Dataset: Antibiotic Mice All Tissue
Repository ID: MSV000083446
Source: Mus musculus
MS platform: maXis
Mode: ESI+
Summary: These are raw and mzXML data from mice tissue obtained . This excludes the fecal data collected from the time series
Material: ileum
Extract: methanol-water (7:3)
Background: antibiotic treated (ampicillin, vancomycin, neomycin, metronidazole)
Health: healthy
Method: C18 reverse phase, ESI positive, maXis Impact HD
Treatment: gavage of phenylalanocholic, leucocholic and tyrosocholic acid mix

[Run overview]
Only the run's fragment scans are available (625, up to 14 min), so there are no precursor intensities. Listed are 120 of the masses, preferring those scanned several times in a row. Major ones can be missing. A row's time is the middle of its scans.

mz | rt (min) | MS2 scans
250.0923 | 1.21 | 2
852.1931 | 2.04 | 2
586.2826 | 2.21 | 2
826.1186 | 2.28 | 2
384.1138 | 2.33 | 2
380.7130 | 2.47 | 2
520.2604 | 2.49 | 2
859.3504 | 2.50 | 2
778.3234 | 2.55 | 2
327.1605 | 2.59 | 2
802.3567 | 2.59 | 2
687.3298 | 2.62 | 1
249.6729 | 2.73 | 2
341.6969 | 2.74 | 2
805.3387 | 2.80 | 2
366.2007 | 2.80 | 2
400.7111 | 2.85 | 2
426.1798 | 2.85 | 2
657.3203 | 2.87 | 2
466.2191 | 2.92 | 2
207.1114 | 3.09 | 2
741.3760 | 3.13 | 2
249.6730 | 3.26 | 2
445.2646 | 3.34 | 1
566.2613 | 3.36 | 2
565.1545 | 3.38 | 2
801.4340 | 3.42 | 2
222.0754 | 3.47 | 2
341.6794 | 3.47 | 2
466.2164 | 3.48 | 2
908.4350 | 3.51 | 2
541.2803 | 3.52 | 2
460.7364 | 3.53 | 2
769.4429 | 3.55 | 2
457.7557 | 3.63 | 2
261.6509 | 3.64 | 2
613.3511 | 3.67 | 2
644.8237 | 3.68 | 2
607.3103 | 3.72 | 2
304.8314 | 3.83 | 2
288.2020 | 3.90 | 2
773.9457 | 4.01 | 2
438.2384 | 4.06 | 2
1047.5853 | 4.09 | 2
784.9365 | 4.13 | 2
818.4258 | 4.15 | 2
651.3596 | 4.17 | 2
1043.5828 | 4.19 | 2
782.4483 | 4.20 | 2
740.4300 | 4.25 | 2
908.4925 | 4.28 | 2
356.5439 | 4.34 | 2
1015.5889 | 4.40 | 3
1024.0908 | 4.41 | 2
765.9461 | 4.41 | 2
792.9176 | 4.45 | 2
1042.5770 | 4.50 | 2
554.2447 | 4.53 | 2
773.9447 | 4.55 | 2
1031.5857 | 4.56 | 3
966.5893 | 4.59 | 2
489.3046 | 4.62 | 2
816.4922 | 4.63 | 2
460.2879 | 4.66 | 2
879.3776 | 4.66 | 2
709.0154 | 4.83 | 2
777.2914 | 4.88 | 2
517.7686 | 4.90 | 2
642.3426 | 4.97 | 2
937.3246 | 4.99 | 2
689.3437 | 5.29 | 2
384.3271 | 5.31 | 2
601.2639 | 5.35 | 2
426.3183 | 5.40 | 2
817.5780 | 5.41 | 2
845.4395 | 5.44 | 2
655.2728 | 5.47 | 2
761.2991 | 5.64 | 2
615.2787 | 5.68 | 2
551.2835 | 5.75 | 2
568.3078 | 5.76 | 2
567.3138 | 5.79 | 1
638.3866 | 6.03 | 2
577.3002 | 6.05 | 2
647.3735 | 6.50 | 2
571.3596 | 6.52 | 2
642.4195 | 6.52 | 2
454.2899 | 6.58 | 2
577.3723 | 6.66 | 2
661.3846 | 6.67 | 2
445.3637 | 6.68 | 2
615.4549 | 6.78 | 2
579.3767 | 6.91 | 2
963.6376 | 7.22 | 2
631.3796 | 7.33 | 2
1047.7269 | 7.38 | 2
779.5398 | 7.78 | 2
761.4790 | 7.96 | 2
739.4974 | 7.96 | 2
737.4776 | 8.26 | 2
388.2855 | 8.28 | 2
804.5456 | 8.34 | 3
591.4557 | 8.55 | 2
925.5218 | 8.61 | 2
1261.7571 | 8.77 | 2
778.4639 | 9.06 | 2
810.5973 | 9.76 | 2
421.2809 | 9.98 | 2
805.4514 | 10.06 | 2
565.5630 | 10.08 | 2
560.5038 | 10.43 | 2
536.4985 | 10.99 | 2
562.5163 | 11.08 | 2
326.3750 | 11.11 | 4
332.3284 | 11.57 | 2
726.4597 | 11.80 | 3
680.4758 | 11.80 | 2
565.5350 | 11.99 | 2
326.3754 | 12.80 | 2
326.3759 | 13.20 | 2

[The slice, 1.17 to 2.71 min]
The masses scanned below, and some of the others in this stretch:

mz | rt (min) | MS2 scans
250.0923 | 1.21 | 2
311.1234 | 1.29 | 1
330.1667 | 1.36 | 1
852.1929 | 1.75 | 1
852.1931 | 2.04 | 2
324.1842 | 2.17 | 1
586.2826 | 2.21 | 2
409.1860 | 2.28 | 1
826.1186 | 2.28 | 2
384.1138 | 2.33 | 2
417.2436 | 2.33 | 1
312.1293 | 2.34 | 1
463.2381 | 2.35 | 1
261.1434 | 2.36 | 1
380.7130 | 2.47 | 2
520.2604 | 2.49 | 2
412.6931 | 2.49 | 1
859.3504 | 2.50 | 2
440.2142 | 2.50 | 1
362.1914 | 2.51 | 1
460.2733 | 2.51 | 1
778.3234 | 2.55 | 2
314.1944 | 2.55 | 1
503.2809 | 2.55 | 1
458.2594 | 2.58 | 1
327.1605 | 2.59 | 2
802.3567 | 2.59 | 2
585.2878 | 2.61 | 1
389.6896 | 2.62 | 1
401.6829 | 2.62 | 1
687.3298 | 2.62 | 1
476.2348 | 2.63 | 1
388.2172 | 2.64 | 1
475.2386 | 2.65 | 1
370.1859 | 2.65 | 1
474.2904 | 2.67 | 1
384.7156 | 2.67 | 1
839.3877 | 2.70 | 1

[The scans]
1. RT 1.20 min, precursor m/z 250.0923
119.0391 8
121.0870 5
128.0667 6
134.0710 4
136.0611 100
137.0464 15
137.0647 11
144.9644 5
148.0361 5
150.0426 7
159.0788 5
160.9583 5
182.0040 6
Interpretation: Likely formula C10H11N5O3 ([M+H]+, ion C10H12N5O3+). This scan alone may not settle the call. (p = 0.78).
Possible structures for C10H11N5O3 [M+H]+ (probability):
- Nc1ncnc2c1ncn2C1OC(CO)C=C1O: 0.09
- Nc1ncnc2c1ncn2C1C=C(O)C(CO)O1 (in silico): 0.05
- Nc1ncnc2c1ncn2C1OC(CO)C2OC21: 0.03
- other: 0.83
Peaks:
- 134.0710 = C7H8N3+
- 136.0611 = C5H6N5+

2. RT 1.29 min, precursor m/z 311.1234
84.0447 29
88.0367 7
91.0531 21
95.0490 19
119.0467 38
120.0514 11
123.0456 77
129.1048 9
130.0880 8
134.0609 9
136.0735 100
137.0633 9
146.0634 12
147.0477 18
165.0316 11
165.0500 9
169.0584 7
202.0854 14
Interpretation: [M+H]+ of C14H18N2O6, probably Glutamyltyrosine, NC(CCC(=O)NC(Cc1ccc(O)cc1)C(=O)O)C(=O)O. (p = 0.87).
Possible structures for C14H18N2O6 [M+H]+ (probability):
- Glutamyltyrosine, NC(CCC(=O)NC(Cc1ccc(O)cc1)C(=O)O)C(=O)O: 0.87
- other: 0.13
Peaks:
- 84.0447 = C4H6NO+
- 91.0531 = C7H7+ benzyl/tropylium
- 95.0490 = C6H7O+ (piece *c1ccc(O)cc1)
- 134.0609 = C8H8NO+
- 165.0500 = C4H9N2O5+
- 202.0854 = C12H12NO2+

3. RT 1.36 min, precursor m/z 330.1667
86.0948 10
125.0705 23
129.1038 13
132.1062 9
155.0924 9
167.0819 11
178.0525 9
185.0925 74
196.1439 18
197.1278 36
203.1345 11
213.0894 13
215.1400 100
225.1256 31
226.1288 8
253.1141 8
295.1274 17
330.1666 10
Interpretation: By mass alone: 86.0948 C5H12N+.

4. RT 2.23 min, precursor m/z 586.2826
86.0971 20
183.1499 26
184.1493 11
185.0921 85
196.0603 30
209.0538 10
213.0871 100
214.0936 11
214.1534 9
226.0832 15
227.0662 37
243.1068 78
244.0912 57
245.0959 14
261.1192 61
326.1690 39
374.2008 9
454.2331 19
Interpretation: Likely formula C24H39N7O10 ([M+H]+, ion C24H40N7O10+). (p = 0.98).
Possible structures for C24H39N7O10 [M+H]+ (probability):
- CC(C)CC(NC(=O)C1CCCN1C(=O)C(N)CC(=O)O)C(=O)NC(CCC(N)=O)C(=O)NC(CC(N)=O)C(=O)O (in silico): 0.12
- other: 0.88
Peaks:
- 86.0971 = C5H12N+
- 183.1499 = C10H19N2O+
- 185.0921 = C8H13N2O3+
- 209.0538 = C9H9N2O4+
- 214.0936 = C7H12N5O3+
- 214.1534 = C10H20N3O2+
- 261.1192 = C9H17N4O5+

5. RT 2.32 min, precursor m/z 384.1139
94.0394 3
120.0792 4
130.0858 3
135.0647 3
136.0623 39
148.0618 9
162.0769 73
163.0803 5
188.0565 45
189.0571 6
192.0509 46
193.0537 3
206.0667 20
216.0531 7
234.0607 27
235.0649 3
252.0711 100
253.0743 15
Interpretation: C14H17N5O8, seen as [M+H]+. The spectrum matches S-N6-succinyladenosine, O=C(O)CC(Nc1ncnc2c1ncn2C1OC(CO)C(O)C1O)C(=O)O (MSI level 2).
Peaks:
- 136.0623 = C5H6N5+ protonated adenine
- 148.0618 = C6H6N5+
- 188.0565 = C8H6N5O+

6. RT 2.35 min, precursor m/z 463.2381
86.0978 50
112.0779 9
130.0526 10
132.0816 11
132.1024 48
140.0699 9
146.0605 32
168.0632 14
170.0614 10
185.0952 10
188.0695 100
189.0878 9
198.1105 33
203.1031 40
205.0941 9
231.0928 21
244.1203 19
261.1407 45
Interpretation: By mass alone: 132.1024 C6H14NO2+.

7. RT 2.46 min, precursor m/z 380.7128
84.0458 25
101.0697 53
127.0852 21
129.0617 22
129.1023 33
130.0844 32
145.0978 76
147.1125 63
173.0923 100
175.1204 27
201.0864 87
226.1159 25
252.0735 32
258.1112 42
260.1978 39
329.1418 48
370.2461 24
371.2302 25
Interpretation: By mass alone: 101.0697 C4H9N2O+.

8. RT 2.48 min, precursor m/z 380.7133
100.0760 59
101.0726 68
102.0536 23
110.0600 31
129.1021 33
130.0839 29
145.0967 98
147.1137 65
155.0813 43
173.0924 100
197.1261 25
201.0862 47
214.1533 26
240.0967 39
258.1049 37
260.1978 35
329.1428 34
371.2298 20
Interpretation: By mass alone: 102.0536 C4H8NO2+.

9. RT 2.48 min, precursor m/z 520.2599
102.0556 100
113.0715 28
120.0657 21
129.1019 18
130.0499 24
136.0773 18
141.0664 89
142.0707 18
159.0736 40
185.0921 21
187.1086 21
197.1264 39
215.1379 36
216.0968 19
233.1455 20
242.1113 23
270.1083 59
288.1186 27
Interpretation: Likely formula C21H37N5O10 ([M+H]+, ion C21H38N5O10+). (p = 0.77).
Peaks:
- 102.0556 = C4H8NO2+
- 113.0715 = C5H9N2O+
- 120.0657 = C4H10NO3+
- 129.1019 = C6H13N2O+
- 130.0499 = C5H8NO3+
- 141.0664 = C6H9N2O2+
- 185.0921 = C8H13N2O3+
- 187.1086 = C8H15N2O3+
- 215.1379 = C10H19N2O3+
- 216.0968 = C8H14N3O4+
- 242.1113 = C10H16N3O4+
- 270.1083 = C11H16N3O5+
- 288.1186 = C11H18N3O6+

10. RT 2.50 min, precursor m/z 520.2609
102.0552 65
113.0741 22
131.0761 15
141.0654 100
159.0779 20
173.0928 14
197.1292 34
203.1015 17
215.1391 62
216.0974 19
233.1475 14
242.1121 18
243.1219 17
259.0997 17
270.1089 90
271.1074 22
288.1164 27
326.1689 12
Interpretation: Likely formula C21H37N5O10 ([M+H]+, ion C21H38N5O10+). (p = 0.78).
Peaks:
- 102.0552 = C4H8NO2+
- 141.0654 = C6H9N2O2+
- 173.0928 = C7H13N2O3+
- 197.1292 = C10H17N2O2+
- 203.1015 = C8H15N2O4+
- 215.1391 = C10H19N2O3+
- 216.0974 = C8H14N3O4+
- 233.1475 = C10H21N2O4+
- 242.1121 = C10H16N3O4+
- 271.1074 = C15H15N2O3+

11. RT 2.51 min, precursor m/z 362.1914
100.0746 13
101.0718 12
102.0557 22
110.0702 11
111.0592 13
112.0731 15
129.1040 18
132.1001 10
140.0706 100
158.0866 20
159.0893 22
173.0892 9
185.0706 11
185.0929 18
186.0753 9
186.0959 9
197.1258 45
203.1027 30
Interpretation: Ion formula probably C15H28N3O7+. Another ion of the same compound would help confirm this. (p = 0.56).
Peaks:
- 100.0746 = C5H10NO+
- 101.0718 = C4H9N2O+
- 102.0557 = C4H8NO2+
- 110.0702 = C5H8N3+
- 132.1001 = C6H14NO2+
- 140.0706 = C7H10NO2+
- 185.0706 = C11H9N2O+
- 185.0929 = C8H13N2O3+
- 186.0753 = C8H12NO4+
- 203.1027 = C8H15N2O4+

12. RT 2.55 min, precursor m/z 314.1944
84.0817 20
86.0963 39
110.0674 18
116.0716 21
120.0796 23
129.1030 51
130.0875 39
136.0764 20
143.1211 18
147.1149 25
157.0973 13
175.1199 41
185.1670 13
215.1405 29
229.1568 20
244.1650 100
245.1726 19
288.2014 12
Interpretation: By mass alone: 129.1030 C6H13N2O+, 116.0716 C5H10NO2+, 86.0963 C5H12N+, 84.0817 C5H10N+. Possible markers: 86.0963 (leucine or isoleucine immonium), 84.0817 (lysine or pipecolate immonium).

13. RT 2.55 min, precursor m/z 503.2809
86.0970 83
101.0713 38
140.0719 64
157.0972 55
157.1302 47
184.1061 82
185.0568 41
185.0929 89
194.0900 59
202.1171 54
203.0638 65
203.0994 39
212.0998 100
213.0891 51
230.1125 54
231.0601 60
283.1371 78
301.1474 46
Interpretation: Likely formula C21H38N6O8 ([M+H]+, ion C21H39N6O8+). (p = 0.82).
Possible structures for C21H38N6O8 [M+H]+ (probability):
- CC(C)CC(NC(=O)C(C)NC(=O)C(NC(=O)C(N)CCC(N)=O)C(C)O)C(=O)NC(C)C(=O)O (in silico): 0.13
- other: 0.87
Peaks:
- 86.0970 = C5H12N+
- 101.0713 = C4H9N2O+
- 157.0972 = C7H13N2O2+
- 185.0568 = C8H5N6+
- 185.0929 = C8H13N2O3+
- 202.1171 = C8H16N3O3+
- 230.1125 = C9H16N3O4+

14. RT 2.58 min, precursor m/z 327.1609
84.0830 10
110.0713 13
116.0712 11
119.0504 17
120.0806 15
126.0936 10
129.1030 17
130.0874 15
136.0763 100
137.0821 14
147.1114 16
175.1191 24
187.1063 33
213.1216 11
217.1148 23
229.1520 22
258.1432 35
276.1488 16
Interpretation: By mass alone: 147.1114 C6H15N2O2+, 129.1030 C6H13N2O+, 120.0806 C8H10N+, 116.0712 C5H10NO2+. Possible markers: 120.0806 (phenylalanine immonium).

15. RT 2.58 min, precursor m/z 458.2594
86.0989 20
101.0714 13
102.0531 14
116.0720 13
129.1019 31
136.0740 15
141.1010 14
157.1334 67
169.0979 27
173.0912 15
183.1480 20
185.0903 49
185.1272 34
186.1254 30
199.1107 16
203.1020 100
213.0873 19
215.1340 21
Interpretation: Likely formula C20H35N5O7 ([M+H]+, ion C20H36N5O7+). This scan alone may not settle the call. (p = 0.87).
Possible structures for C20H35N5O7 [M+H]+ (probability):
- CC(C)CC(NC(=O)C(C)N)C(=O)NC(C)C(=O)N1CCCC1C(=O)NC(CO)C(=O)O (in silico): 0.10
- CCC(C)C(NC(=O)C(C)N)C(=O)NC(C)C(=O)N1CCCC1C(=O)NC(CO)C(=O)O (in silico): 0.04
- other: 0.86
Peaks:
- 101.0714 = C4H9N2O+
- 129.1019 = C6H13N2O+
- 141.1010 = C7H13N2O+
- 157.1334 = C8H17N2O+
- 169.0979 = C8H13N2O2+
- 173.0912 = C7H13N2O3+
- 183.1480 = C10H19N2O+
- 185.0903 = C8H13N2O3+
- 185.1272 = C9H17N2O2+
- 186.1254 = C13H16N+
- 199.1107 = C14H15O+
- 203.1020 = C8H15N2O4+
- 213.0873 = C9H13N2O4+

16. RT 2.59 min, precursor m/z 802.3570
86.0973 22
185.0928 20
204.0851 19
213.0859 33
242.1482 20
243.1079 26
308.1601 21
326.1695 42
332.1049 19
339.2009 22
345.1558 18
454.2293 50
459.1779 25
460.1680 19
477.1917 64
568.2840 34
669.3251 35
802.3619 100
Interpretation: By mass alone: 86.0973 C5H12N+. Possible markers: 86.0973 (leucine or isoleucine immonium).

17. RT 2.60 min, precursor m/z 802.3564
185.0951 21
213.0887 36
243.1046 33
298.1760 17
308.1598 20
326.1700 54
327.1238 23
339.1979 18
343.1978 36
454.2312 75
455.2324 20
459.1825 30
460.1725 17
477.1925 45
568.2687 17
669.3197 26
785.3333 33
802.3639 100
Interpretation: Precursor loses NH3 to 785.3333.

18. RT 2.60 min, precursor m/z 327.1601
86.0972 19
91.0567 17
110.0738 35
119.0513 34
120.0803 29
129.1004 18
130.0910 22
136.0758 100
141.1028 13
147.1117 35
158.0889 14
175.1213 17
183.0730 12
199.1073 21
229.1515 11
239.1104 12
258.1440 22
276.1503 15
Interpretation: By mass alone: 141.1028 C7H13N2O+, 120.0803 C8H10N+, 86.0972 C5H12N+. Possible markers: 120.0803 (phenylalanine immonium), 86.0972 (leucine or isoleucine immonium).

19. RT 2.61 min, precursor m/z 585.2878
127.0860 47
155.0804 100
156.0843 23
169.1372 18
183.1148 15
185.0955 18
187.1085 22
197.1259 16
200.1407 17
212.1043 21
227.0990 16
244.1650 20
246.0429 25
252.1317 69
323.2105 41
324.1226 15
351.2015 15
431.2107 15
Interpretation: Ion formula probably C25H41N6O10+. This scan alone may not settle the call. (p = 0.68).
Possible structures for C25H40N6O10 [M+H]+ (probability):
- CC(C)C(NC(=O)C1CCCN1C(=O)C1CCCN1C(=O)CN)C(=O)NC(CO)C(=O)NC(CCC(=O)O)C(=O)O (in silico): 0.12
- other: 0.88
Peaks:
- 127.0860 = C6H11N2O+
- 155.0804 = C7H11N2O2+
- 183.1148 = C14H15+
- 185.0955 = C13H13O+
- 187.1085 = C8H15N2O3+
- 244.1650 = C11H22N3O3+
- 323.2105 = C21H27N2O+

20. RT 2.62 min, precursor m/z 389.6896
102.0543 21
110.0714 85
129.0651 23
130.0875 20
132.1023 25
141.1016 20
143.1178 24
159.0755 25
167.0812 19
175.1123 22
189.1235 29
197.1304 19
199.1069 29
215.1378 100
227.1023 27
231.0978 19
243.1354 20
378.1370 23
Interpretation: By mass alone: 102.0543 C4H8NO2+.

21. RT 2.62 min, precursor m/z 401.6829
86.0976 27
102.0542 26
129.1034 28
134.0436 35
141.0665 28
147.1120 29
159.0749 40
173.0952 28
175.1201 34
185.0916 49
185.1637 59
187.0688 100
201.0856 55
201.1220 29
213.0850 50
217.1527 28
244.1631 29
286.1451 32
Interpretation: By mass alone: 102.0542 C4H8NO2+, 86.0976 C5H12N+. Possible markers: 86.0976 (leucine or isoleucine immonium).

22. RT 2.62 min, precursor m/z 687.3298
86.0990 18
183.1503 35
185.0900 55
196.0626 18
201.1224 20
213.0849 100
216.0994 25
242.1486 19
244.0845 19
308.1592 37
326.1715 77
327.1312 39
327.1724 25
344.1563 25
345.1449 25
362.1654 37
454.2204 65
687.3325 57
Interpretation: Likely formula C28H46N8O12 ([M+H]+, ion C28H47N8O12+). (p = 0.85).
Peaks:
- 183.1503 = C10H19N2O+
- 201.1224 = C9H17N2O3+
- 242.1486 = C11H20N3O3+
- 244.0845 = C16H10N3+
- 687.3325 = precursor

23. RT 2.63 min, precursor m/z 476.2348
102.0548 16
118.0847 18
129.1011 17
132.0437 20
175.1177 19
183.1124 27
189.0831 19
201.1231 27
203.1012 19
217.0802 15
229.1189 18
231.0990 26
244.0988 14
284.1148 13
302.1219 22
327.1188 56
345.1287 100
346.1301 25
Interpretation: By mass alone: 118.0847 C5H12NO2+, 102.0548 C4H8NO2+.

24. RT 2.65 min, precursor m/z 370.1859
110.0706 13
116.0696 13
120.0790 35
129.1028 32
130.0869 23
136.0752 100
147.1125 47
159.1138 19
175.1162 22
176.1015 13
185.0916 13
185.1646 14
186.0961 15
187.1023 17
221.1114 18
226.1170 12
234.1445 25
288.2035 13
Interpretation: By mass alone: 130.0869 C6H12NO2+, 129.1028 C6H13N2O+, 116.0696 C5H10NO2+.

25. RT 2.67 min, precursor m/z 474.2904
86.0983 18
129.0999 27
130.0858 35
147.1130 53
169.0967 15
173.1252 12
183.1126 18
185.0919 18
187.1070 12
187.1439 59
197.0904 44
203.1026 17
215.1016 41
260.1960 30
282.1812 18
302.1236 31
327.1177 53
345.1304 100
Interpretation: Ion formula probably C21H40N5O7+. This spectrum alone may not be enough to confirm it. (p = 0.60).
Peaks:
- 130.0858 = C6H12NO2+
- 147.1130 = C6H15N2O2+
- 169.0967 = C8H13N2O2+
- 183.1126 = C9H15N2O2+
- 185.0919 = C8H13N2O3+
- 187.1070 = C8H15N2O3+
- 187.1439 = C9H19N2O2+
- 197.0904 = C9H13N2O3+
- 203.1026 = C8H15N2O4+
- 215.1016 = C9H15N2O4+
- 260.1960 = C12H26N3O3+
- 282.1812 = C14H24N3O3+
- 302.1236 = C13H20NO7+

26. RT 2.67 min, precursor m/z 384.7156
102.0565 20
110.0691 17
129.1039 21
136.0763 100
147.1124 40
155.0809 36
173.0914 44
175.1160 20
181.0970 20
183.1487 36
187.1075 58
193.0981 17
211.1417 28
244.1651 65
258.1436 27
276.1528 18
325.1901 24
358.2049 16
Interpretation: No confident match or formula.

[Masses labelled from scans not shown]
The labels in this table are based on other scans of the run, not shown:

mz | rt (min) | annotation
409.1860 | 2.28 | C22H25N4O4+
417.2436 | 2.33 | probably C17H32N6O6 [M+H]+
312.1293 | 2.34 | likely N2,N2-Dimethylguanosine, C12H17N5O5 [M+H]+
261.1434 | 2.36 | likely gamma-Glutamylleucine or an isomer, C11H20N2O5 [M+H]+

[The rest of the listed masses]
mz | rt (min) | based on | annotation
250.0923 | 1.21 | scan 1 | probably C10H11N5O3 [M+H]+
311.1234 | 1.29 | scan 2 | likely Glutamyltyrosine, C14H18N2O6 [M+H]+
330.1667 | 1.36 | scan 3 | not assigned
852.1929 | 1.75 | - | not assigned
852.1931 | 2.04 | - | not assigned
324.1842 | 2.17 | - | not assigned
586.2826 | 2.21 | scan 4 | probably C24H39N7O10 [M+H]+
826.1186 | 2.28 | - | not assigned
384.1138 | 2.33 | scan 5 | putatively S-N6-succinyladenosine, C14H17N5O8 [M+H]+
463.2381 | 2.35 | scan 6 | not assigned
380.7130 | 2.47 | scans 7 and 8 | not assigned
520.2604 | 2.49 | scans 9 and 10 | probably C21H37N5O10 [M+H]+
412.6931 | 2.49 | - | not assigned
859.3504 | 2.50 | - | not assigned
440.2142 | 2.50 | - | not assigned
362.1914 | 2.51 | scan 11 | tentatively C15H28N3O7+
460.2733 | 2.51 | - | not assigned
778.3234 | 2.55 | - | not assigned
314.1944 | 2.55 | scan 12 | not assigned
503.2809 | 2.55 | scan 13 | probably C21H38N6O8 [M+H]+
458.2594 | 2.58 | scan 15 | probably C20H35N5O7 [M+H]+
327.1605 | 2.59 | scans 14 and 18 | not assigned
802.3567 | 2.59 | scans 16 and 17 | not assigned
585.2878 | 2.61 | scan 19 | tentatively C25H41N6O10+
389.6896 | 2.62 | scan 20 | not assigned
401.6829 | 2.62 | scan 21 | not assigned
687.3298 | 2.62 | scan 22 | probably C28H46N8O12 [M+H]+
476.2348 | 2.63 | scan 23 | not assigned
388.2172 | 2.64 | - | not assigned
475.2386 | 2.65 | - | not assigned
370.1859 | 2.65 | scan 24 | not assigned
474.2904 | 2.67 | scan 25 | tentatively C21H40N5O7+
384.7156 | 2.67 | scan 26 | not assigned
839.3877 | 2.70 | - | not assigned